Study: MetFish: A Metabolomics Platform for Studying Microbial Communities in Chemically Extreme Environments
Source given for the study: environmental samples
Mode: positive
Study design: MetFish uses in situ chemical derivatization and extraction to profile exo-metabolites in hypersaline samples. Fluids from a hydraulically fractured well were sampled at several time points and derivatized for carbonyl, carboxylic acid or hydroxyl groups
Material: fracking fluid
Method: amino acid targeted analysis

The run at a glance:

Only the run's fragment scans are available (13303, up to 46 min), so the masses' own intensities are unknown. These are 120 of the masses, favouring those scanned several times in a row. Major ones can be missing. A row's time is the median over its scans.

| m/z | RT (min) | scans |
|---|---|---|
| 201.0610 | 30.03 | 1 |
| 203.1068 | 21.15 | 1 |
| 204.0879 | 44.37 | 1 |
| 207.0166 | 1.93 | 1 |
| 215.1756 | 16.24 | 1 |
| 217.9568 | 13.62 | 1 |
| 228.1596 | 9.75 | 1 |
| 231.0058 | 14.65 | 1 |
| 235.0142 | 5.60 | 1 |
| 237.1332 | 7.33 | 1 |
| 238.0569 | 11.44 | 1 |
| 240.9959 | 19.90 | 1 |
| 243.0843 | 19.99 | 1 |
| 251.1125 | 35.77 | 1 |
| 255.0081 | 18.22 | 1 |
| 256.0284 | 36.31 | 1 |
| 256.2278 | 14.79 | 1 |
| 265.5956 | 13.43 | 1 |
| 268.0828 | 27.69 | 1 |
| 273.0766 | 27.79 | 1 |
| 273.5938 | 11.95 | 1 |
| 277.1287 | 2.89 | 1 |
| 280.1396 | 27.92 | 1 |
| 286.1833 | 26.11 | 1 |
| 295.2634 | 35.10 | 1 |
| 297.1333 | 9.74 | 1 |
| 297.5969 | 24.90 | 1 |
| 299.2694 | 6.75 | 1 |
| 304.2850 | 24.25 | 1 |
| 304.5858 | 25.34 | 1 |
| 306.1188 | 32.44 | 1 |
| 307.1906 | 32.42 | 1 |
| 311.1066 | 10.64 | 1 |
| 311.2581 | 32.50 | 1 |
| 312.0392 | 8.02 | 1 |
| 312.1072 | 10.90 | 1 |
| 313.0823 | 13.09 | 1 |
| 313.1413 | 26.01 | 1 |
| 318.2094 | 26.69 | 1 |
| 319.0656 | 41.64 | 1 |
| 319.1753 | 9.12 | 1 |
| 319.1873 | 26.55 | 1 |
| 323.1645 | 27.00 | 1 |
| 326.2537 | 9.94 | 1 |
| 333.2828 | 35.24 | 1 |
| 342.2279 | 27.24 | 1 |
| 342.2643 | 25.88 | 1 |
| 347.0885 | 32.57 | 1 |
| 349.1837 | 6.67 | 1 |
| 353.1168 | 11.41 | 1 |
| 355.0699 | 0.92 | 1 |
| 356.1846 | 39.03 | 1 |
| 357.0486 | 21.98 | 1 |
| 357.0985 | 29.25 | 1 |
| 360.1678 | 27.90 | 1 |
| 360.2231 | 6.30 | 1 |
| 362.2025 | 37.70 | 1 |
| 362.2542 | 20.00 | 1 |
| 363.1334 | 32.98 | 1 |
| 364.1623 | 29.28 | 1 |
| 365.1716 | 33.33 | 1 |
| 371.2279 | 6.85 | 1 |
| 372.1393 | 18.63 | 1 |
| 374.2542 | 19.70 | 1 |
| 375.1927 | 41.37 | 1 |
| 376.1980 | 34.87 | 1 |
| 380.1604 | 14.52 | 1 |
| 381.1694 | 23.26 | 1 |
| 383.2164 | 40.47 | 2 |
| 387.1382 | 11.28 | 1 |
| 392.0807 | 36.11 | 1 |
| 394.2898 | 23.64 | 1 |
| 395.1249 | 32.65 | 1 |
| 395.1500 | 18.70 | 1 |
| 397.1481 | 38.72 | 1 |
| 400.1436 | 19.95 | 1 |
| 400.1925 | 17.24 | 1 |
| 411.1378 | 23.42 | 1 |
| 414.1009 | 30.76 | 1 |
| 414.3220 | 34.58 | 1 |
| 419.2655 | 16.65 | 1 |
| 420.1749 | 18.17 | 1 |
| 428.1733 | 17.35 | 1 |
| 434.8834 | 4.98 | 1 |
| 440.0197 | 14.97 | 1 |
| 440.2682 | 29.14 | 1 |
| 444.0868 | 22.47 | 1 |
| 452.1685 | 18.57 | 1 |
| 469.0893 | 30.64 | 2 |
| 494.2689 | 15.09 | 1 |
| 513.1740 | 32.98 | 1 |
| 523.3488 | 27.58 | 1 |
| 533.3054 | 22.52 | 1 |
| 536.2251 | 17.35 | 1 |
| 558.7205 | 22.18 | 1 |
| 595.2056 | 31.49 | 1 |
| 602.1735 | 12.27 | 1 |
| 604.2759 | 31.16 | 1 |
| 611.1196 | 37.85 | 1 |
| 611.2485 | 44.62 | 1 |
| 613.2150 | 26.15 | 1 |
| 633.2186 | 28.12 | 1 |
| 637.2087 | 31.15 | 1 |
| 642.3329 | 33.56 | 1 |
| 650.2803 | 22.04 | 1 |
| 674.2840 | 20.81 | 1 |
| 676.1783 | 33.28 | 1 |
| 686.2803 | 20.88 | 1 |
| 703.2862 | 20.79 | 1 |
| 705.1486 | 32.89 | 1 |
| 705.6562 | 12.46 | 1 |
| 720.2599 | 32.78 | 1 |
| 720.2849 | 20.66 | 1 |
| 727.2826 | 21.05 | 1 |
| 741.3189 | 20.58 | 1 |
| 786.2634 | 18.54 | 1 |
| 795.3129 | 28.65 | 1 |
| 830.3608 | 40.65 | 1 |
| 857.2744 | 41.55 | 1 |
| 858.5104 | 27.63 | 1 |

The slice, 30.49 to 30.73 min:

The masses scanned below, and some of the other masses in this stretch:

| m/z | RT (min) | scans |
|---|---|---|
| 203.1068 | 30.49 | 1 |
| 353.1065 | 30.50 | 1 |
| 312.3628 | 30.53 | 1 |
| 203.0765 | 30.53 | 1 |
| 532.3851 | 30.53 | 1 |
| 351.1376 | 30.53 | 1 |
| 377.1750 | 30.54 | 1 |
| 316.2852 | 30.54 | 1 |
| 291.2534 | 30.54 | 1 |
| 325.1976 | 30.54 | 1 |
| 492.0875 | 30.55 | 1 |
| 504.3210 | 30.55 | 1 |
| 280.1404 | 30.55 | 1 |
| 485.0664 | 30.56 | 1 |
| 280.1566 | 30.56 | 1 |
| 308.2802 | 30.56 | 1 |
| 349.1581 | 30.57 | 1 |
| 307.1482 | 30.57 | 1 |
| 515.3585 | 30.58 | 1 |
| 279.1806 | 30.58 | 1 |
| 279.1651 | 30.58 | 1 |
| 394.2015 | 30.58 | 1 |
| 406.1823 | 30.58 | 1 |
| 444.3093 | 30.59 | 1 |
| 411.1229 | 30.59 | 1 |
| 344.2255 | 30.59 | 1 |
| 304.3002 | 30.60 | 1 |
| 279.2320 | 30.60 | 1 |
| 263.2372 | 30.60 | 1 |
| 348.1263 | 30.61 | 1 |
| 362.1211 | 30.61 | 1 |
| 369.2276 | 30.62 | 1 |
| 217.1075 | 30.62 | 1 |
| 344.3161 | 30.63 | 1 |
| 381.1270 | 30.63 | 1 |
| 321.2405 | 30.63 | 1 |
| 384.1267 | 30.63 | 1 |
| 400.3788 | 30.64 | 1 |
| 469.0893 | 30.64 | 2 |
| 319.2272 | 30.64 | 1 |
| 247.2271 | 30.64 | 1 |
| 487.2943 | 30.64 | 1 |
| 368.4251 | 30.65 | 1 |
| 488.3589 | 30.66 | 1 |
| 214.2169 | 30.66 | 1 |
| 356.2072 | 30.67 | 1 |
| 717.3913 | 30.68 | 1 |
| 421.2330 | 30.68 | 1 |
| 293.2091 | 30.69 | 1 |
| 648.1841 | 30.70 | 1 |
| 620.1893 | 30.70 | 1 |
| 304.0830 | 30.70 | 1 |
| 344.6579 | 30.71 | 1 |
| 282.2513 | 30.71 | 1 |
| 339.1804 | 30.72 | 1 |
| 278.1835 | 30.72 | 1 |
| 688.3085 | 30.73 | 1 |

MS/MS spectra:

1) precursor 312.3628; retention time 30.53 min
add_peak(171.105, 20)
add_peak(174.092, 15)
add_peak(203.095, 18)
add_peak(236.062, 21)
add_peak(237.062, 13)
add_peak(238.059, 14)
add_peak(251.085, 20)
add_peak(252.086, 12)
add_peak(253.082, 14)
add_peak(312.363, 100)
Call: Ion formula probably C21H46N+. This spectrum alone may not be enough to confirm it. Some main peaks are unassigned, so the spectrum may be mixed.

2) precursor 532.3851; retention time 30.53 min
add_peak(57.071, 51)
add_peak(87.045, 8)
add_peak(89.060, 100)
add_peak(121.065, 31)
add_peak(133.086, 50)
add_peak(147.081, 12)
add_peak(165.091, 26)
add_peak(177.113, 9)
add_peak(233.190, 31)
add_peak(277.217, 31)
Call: Tentatively CC(C)(C)CC(C)(C)c1ccc(OCCOCCOCCOCCOCCOCCOCCO)cc1 or a related isomer (C28H50O8, [M+NH4]+). (p = 0.53). Class: Benzene and substituted derivatives.
Ranked candidates for C28H50O8 [M+NH4]+:
  CC(C)(C)CC(C)(C)c1ccc(OCCOCCOCCOCCOCCOCCOCCO)cc1 0.46
  something else 0.54
Peaks:
  57.071: C4H9+
  87.045: C4H7O2+
  121.065: C8H9O+
  147.081: C10H11O+
  165.091: C10H13O2+
  233.190: C16H25O+
  277.217: C18H29O2+

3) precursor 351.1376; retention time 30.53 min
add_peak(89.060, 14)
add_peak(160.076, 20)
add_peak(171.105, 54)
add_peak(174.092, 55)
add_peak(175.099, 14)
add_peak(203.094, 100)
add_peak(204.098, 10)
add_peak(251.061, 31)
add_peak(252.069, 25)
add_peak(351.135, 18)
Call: Fragments with one fitting formula: 89.060 C4H9O2+. No confident formula. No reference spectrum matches.

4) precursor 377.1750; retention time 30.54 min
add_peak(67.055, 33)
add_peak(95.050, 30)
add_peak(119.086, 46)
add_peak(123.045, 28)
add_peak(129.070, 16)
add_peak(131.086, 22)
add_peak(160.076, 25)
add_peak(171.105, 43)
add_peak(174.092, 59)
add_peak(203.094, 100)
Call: Fragments with one fitting formula: 131.086 C10H11+, 129.070 C10H9+, 123.045 C7H7O2+, 119.086 C9H11+, 95.050 C6H7O+, 67.055 C5H7+. Candidate ion formulas, none certain: C16H29N2O6S+, score 0.31. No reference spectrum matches.

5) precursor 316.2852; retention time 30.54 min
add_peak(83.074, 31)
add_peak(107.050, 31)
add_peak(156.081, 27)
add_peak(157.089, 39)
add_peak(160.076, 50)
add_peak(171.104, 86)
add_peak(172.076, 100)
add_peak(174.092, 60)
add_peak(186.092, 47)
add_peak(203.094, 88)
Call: Ion formula probably C18H38NO3+. This spectrum alone may not be enough to confirm it.

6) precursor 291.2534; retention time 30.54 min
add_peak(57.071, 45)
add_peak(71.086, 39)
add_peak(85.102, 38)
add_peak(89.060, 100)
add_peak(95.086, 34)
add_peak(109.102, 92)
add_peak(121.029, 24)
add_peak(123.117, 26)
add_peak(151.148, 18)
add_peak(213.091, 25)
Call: C16H35O4+; most likely C16H34O4 as [M+H]+. No structure assigned. (p = 0.92).
Ranked candidates for C16H34O4 [M+H]+:
  2-[2-(2-decoxyethoxy)ethoxy]ethanol, CCCCCCCCCCOCCOCCOCCO 0.28
  something else 0.72
Peaks:
  57.071: C4H9+
  71.086: C5H11+
  85.102: C6H13+
  95.086: C7H11+
  109.102: C8H13+
  123.117: C9H15+
  151.148: C11H19+

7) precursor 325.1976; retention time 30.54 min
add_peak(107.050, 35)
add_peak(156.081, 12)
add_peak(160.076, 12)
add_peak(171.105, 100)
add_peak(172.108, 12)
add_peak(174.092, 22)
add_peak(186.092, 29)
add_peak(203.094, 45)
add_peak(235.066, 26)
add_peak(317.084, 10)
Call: Fragments with one fitting formula: 107.050 C7H7O+. No confident formula. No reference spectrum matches.

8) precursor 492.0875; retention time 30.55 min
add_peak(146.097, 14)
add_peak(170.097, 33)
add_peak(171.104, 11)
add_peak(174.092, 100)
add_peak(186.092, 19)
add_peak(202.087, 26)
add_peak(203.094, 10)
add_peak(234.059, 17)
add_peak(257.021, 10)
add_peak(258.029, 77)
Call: Fragments with one fitting formula: 146.097 C10H12N+. No confident formula. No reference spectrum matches.

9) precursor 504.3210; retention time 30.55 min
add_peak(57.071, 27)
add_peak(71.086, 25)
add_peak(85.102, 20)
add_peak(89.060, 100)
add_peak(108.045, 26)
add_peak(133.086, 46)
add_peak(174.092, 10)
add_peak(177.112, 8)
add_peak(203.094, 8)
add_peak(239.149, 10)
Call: Ion formula probably C22H50NO9S+. (p = 0.87).
Peaks:
  57.071: C4H9+
  71.086: C5H11+
  85.102: C6H13+
  89.060: C4H9O2+
  133.086: C6H13O3+
  177.112: C8H17O4+
  239.149: C10H23O6+

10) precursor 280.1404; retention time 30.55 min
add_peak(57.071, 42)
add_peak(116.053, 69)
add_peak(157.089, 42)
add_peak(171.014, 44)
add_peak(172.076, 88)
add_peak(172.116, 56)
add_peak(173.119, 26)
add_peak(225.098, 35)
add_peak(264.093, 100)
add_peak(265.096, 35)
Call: Fragments with one fitting formula: 57.071 C4H9+. No confident formula. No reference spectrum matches.

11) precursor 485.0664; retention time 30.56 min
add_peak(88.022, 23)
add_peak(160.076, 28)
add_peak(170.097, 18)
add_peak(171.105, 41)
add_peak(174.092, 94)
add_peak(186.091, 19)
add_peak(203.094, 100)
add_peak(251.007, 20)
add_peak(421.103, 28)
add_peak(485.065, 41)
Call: No confident formula. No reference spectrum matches.

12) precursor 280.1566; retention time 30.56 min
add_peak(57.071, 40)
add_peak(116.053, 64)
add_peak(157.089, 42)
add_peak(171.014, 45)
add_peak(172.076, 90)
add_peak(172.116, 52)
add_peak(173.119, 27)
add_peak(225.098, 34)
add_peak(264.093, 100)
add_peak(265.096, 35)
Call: Fragments with one fitting formula: 57.071 C4H9+. No confident formula. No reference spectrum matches.

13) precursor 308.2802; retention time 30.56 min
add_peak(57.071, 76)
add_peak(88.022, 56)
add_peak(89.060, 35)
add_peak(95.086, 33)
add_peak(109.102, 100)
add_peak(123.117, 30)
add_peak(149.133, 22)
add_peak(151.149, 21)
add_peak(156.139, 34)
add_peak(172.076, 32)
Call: Appears at about the same time as scan 6, and together they fit one molecule, C16H34O4, as [M+H]+ there and [M+NH4]+ here. So this ion is probably C16H38NO4+.
Peaks:
  57.071: C4H9+
  95.086: C7H11+
  109.102: C8H13+
  123.117: C9H15+
  149.133: C11H17+
  151.149: C11H19+
  156.139: C9H18NO+

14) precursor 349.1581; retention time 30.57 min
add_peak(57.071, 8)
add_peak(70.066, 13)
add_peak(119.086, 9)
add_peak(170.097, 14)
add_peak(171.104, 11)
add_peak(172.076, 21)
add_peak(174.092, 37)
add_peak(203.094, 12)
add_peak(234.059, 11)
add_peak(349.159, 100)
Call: C18H25N2O3S+; most likely C18H24N2O3S as [M+H]+. No structure assigned. (p = 0.74).
Peaks:
  57.071: C4H9+
  70.066: C4H8N+
  119.086: C9H11+
  172.076: C11H10NO+
  234.059: C12H12NO2S+
  349.159: precursor

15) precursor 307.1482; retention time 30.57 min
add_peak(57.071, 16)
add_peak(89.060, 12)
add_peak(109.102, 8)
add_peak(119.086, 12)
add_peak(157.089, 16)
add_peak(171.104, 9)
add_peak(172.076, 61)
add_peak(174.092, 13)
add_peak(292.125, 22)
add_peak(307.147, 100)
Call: Candidate ion formulas, none certain: C16H23N2O2S+, score 0.57. The first would be C16H22N2O2S as [M+H]+. Under C16H23N2O2S+: peaks explained: 172.076 C11H10NO+, 119.086 C9H11+, 109.102 C8H13+, 57.071 C4H9+. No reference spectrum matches.

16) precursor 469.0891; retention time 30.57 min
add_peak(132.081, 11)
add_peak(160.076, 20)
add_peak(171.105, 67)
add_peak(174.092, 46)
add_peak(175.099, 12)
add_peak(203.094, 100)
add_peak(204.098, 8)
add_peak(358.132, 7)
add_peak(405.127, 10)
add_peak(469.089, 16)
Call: Fragments with one fitting formula: 132.081 C9H10N+. Candidate ion formulas, none certain: C23H21N2O5S2+, score 0.45. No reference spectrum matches.

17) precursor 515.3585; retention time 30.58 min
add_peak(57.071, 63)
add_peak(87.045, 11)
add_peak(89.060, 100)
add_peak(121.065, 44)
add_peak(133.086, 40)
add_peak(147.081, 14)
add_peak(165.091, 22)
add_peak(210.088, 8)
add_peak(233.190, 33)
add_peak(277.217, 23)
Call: Elutes with scan 2, and the two masses fit one molecule, C28H50O8, as [M+NH4]+ there and [M+H]+ here. [M+H]+ of C28H50O8, probably CC(C)(C)CC(C)(C)c1ccc(OCCOCCOCCOCCOCCOCCOCCO)cc1. (p = 0.72). Class: Benzene and substituted derivatives.
Ranked candidates for C28H50O8 [M+H]+:
  CC(C)(C)CC(C)(C)c1ccc(OCCOCCOCCOCCOCCOCCOCCO)cc1 0.72
  something else 0.28
Peaks:
  57.071: C4H9+
  87.045: C4H7O2+
  121.065: C8H9O+
  147.081: C10H11O+
  165.091: C10H13O2+
  233.190: C16H25O+
  277.217: C18H29O2+

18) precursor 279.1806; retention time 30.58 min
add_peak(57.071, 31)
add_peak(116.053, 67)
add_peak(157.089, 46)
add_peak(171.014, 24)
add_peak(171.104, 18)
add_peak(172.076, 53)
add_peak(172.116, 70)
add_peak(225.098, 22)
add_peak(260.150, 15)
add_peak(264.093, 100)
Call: Fragments with one fitting formula: 57.071 C4H9+. No confident formula. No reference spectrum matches.

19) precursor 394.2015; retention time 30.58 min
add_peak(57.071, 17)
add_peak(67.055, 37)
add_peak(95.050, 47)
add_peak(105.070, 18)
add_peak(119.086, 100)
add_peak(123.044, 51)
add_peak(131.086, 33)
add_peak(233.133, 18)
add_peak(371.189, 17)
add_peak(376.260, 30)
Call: Candidate ion formulas, none certain: C24H28NO4+, score 0.78. Under C24H28NO4+: fragment formulas: 233.133 C18H17+, 131.086 C10H11+, 123.044 C7H7O2+, 119.086 C9H11+, 105.070 C8H9+, 95.050 C6H7O+, 67.055 C5H7+, 57.071 C4H9+. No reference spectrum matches.

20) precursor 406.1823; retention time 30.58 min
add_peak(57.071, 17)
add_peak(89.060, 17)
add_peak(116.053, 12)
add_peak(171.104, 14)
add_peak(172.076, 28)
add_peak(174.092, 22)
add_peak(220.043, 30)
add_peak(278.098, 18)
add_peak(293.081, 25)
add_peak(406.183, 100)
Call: Fragments with one fitting formula: 89.060 C4H9O2+, 57.071 C4H9+. Possible markers: 89.060 (polyethylene glycol unit). No confident formula. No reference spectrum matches.

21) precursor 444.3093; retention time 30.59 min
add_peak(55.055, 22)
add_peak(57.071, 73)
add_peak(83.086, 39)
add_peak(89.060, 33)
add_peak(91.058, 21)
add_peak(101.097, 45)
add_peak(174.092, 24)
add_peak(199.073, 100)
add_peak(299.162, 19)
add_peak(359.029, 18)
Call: Fragments with one fitting formula: 101.097 C6H13O+, 89.060 C4H9O2+, 83.086 C6H11+, 57.071 C4H9+, 55.055 C4H7+. Possible markers: 89.060 (polyethylene glycol unit). No confident formula. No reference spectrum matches.

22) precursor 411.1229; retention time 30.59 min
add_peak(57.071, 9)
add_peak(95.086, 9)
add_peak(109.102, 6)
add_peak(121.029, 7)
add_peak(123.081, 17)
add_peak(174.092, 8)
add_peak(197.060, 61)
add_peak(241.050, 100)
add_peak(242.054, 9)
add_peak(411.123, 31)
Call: Fragments with one fitting formula: 123.081 C8H11O+, 109.102 C8H13+, 95.086 C7H11+, 57.071 C4H9+. No confident formula. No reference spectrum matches.

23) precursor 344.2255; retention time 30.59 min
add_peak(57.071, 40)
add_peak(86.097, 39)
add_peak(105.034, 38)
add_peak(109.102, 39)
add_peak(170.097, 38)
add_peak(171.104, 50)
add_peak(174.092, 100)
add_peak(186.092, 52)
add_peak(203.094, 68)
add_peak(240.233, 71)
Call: Fragments with one fitting formula: 109.102 C8H13+, 86.097 C5H12N+, 57.071 C4H9+. Possible markers: 86.097 (leucine or isoleucine immonium). No confident formula. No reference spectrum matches.

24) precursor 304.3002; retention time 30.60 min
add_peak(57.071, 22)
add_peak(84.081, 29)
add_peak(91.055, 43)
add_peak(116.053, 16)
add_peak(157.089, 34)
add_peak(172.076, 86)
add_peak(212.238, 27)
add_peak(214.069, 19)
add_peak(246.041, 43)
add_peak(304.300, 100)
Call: Ion formula probably C21H38N+.

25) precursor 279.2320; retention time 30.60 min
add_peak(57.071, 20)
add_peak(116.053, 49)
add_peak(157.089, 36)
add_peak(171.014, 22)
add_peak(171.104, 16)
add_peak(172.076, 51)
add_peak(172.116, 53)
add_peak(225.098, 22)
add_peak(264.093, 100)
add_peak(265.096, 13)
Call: Fragments with one fitting formula: 57.071 C4H9+. No confident formula. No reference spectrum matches.

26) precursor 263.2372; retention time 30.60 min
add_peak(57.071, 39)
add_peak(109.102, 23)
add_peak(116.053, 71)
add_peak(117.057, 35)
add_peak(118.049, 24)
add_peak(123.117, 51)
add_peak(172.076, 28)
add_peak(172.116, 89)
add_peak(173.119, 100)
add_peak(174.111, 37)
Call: Ion formula C18H31O+; adduct and structure open. A better scan would help confirm this. Some main peaks are unassigned, so the spectrum may be mixed.

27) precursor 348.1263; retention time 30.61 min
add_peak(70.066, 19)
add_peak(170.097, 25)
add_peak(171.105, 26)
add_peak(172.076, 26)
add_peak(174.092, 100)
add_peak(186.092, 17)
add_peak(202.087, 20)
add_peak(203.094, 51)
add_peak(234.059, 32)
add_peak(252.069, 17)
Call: Candidate ion formulas, none certain: C18H22NO4S+, score 0.79. The first would be C18H21NO4S as [M+H]+. Under C18H22NO4S+: assigned product ions: 252.069 C12H14NO3S+, 234.059 C12H12NO2S+, 202.087 C12H12NO2+, 186.092 C12H12NO+, 172.076 C11H10NO+, 70.066 C4H8N+. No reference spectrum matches.

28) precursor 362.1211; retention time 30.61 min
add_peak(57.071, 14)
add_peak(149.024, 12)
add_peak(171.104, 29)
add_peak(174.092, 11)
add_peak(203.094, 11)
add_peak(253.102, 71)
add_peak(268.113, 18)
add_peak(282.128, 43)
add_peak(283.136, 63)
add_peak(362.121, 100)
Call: Fragments with one fitting formula: 57.071 C4H9+. Candidate ion formulas, none certain: C14H24N3O4S2+, score 0.21. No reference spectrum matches.

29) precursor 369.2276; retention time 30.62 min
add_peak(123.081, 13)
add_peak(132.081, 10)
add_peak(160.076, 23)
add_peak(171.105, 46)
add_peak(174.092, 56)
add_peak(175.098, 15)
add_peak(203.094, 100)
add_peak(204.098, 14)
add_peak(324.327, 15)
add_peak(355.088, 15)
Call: Fragments with one fitting formula: 132.081 C9H10N+, 123.081 C8H11O+. No confident formula. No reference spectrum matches.

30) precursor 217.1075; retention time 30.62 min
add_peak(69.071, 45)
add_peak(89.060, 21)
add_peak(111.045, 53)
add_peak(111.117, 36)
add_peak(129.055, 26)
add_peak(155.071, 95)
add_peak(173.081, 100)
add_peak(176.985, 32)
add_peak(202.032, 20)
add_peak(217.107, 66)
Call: Ion formula probably C10H17O5+. (p = 0.81).
Ranked candidates:
  Lactone G (AA-DEG), O=C1CCCCC(=O)OCCOCCO1 as [M+H]+ 0.13
  bis(2-hydroxyethyl) hexanedioate, O=C(CCCCC(=O)OCCO)OCCO as [M+H-H2O]+ 0.04
  something else 0.83
Peaks:
  69.071: C5H9+
  89.060: C4H9O2+
  111.045: C6H7O2+
  111.117: C8H15+
  129.055: C6H9O3+
  155.071: C8H11O3+
  173.081: C8H13O4+
  217.107: precursor

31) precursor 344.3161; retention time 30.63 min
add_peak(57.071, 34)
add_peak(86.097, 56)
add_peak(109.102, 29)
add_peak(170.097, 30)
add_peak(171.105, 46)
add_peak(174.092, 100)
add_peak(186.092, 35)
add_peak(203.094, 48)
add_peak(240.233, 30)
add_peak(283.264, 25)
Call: Ion formula probably C20H42NO3+.

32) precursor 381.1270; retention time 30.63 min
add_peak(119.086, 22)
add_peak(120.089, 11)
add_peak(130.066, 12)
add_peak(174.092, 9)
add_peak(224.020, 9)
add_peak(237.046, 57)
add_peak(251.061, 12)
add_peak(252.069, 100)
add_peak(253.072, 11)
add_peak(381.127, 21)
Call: Fragments with one fitting formula: 130.066 C9H8N+, 119.086 C9H11+. No confident formula. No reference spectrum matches.

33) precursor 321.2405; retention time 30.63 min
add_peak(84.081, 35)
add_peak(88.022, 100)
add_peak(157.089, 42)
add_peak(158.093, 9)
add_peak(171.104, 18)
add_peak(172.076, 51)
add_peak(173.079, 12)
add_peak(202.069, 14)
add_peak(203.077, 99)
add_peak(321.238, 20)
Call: Fragments with one fitting formula: 84.081 C5H10N+. Possible markers: 84.081 (lysine or pipecolate immonium). No confident formula. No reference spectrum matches.

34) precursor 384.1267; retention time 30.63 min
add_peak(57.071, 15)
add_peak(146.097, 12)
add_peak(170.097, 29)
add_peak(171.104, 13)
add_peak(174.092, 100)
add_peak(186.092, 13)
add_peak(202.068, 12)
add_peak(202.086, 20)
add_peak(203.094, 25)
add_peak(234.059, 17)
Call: Fragments with one fitting formula: 146.097 C10H12N+, 57.071 C4H9+. No confident formula. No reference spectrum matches.

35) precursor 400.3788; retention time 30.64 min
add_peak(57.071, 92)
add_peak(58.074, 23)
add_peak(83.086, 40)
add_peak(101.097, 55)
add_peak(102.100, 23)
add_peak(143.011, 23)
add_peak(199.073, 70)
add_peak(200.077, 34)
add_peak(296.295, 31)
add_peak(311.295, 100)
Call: Ion formula C24H50NO3+; adduct and structure open. (p = 0.98).
Ranked candidates for C24H50NO3 [M]+:
  2-hydroxyethyl-dimethyl-(2-octadecanoyloxyethyl)azanium, CCCCCCCCCCCCCCCCCC(=O)OCC[N+](C)(C)CCO 0.18
  something else 0.82
Peaks:
  57.071: C4H9+
  83.086: C6H11+
  101.097: C6H13O+
  296.295: C19H38NO+
  311.295: C20H39O2+

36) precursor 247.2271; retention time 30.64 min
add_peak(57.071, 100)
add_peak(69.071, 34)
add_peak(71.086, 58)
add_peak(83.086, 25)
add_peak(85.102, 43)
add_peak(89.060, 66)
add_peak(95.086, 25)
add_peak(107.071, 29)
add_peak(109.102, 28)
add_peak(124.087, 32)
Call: C14H31O3+; most likely C14H30O3 as [M+H]+. No structure assigned. (p = 0.95). Class: Organooxygen compounds.
Ranked candidates for C14H30O3 [M+H]+:
  2-(2-decoxyethoxy)ethanol, CCCCCCCCCCOCCOCCO 0.41
  something else 0.59
Peaks:
  57.071: C4H9+
  69.071: C5H9+
  71.086: C5H11+
  83.086: C6H11+
  85.102: C6H13+
  95.086: C7H11+
  107.071: C4H11O3+
  109.102: C8H13+

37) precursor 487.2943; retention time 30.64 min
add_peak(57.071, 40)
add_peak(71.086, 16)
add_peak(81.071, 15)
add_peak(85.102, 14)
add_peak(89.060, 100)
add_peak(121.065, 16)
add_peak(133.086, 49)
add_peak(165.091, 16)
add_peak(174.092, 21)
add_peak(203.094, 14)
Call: Fragments with one fitting formula: 121.065 C8H9O+, 89.060 C4H9O2+, 85.102 C6H13+, 81.071 C6H9+, 71.086 C5H11+, 57.071 C4H9+. Possible markers: 89.060 (polyethylene glycol unit). No confident formula. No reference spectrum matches.

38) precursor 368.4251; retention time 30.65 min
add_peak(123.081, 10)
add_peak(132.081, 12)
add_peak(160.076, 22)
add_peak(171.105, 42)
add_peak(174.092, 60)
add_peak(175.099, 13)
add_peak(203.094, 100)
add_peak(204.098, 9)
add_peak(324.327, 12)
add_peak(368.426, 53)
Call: Fragments with one fitting formula: 132.081 C9H10N+, 123.081 C8H11O+. No confident formula. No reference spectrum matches.

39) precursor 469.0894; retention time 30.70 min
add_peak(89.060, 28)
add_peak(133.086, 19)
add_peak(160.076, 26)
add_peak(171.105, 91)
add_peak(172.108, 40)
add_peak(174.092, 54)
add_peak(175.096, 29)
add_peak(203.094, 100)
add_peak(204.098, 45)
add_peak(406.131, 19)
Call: Fragments with one fitting formula: 89.060 C4H9O2+. Possible markers: 89.060 (polyethylene glycol unit). No confident formula. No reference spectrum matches.

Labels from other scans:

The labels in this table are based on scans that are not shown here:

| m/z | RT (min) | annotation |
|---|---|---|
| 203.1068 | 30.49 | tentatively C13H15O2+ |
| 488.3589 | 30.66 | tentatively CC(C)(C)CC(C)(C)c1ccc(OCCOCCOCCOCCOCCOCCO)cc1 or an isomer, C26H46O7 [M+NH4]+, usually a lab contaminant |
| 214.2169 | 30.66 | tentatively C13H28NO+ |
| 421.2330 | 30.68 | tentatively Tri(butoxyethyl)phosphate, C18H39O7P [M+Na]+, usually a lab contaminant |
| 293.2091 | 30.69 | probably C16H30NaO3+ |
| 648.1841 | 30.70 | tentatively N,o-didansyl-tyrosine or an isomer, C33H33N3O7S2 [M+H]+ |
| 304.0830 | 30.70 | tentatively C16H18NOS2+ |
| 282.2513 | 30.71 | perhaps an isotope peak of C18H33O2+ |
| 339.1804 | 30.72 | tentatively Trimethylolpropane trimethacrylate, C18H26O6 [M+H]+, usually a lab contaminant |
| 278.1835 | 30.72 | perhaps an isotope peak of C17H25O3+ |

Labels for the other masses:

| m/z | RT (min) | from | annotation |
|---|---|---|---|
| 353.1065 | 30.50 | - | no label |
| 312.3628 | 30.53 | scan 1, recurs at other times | tentatively C21H46N+ (the spectrum may be mixed) (perhaps background, or a peak's tail) |
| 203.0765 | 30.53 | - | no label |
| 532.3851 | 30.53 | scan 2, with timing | probably [M+NH4]+ of the molecule that gives 515.3585 (C28H50O8), usually a lab contaminant |
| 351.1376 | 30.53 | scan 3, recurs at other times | no label (perhaps background, or a peak's tail) |
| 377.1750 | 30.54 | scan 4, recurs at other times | no label (perhaps background, or a peak's tail) |
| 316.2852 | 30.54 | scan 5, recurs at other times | tentatively C18H38NO3+ (perhaps background, or a peak's tail) |
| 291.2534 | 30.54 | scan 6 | probably C16H34O4 [M+H]+ |
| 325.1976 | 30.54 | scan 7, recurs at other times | no label (perhaps background, or a peak's tail) |
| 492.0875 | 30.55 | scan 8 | no label |
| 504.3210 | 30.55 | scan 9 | tentatively C22H50NO9S+ |
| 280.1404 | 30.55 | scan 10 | no label |
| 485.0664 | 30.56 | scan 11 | no label |
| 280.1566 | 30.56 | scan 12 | no label |
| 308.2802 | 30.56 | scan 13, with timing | probably [M+NH4]+ of the molecule that gives 291.2534 (C16H34O4) |
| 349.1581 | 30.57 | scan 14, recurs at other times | probably C18H24N2O3S [M+H]+ (perhaps background, or a peak's tail) |
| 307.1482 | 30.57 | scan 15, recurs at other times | no label (perhaps background, or a peak's tail) |
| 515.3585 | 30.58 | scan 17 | likely CC(C)(C)CC(C)(C)c1ccc(OCCOCCOCCOCCOCCOCCOCCO)cc1, C28H50O8 [M+H]+, usually a lab contaminant |
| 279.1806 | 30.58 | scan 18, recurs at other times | no label (perhaps background, or a peak's tail) |
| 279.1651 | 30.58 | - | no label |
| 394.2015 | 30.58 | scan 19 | no label |
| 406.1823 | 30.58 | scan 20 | no label |
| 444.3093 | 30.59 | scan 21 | no label |
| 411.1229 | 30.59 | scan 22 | no label |
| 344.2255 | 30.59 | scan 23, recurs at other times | no label (perhaps background, or a peak's tail) |
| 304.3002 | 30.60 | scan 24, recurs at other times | tentatively C21H38N+ (perhaps background, or a peak's tail) |
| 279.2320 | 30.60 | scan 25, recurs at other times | no label (perhaps background, or a peak's tail) |
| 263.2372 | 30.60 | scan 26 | probably C18H31O+ (the spectrum may be mixed) |
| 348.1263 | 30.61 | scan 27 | no label |
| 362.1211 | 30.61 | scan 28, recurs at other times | no label (perhaps background, or a peak's tail) |
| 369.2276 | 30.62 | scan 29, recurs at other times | no label (perhaps background, or a peak's tail) |
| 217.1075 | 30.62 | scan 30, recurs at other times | tentatively C10H17O5+ (perhaps background, or a peak's tail) |
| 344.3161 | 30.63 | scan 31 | tentatively C20H42NO3+ |
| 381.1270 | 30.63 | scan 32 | no label |
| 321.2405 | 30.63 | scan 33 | no label |
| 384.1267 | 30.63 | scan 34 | no label |
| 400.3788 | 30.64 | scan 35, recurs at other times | C24H50NO3+ (perhaps background, or a peak's tail) |
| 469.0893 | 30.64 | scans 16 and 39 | no label |
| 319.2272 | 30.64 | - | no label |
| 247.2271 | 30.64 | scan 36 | probably C14H30O3 [M+H]+ |
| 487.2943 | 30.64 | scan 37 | no label |
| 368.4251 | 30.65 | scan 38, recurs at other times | no label (perhaps background, or a peak's tail) |
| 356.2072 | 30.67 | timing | probably [M+NH4]+ of the molecule that gives 339.1804 (tentatively Trimethylolpropane trimethacrylate), usually a lab contaminant |
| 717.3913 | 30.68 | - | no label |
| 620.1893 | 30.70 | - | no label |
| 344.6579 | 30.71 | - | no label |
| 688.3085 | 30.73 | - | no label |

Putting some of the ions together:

- At 30.54 min, 2 masses probably come from one molecule, C16H34O4: 291.2534 [M+H]+ and 308.2802 [M+NH4]+.
- At 30.58 min, 2 masses probably come from one molecule, likely CC(C)(C)CC(C)(C)c1ccc(OCCOCCOCCOCCOCCOCCOCCO)cc1 (C28H50O8), usually a lab contaminant: 515.3585 [M+H]+ and 532.3851 [M+NH4]+.
- At 30.72 min, 2 masses probably come from one molecule, tentatively Trimethylolpropane trimethacrylate (C18H26O6), usually a lab contaminant: 339.1804 [M+H]+ and 356.2072 [M+NH4]+.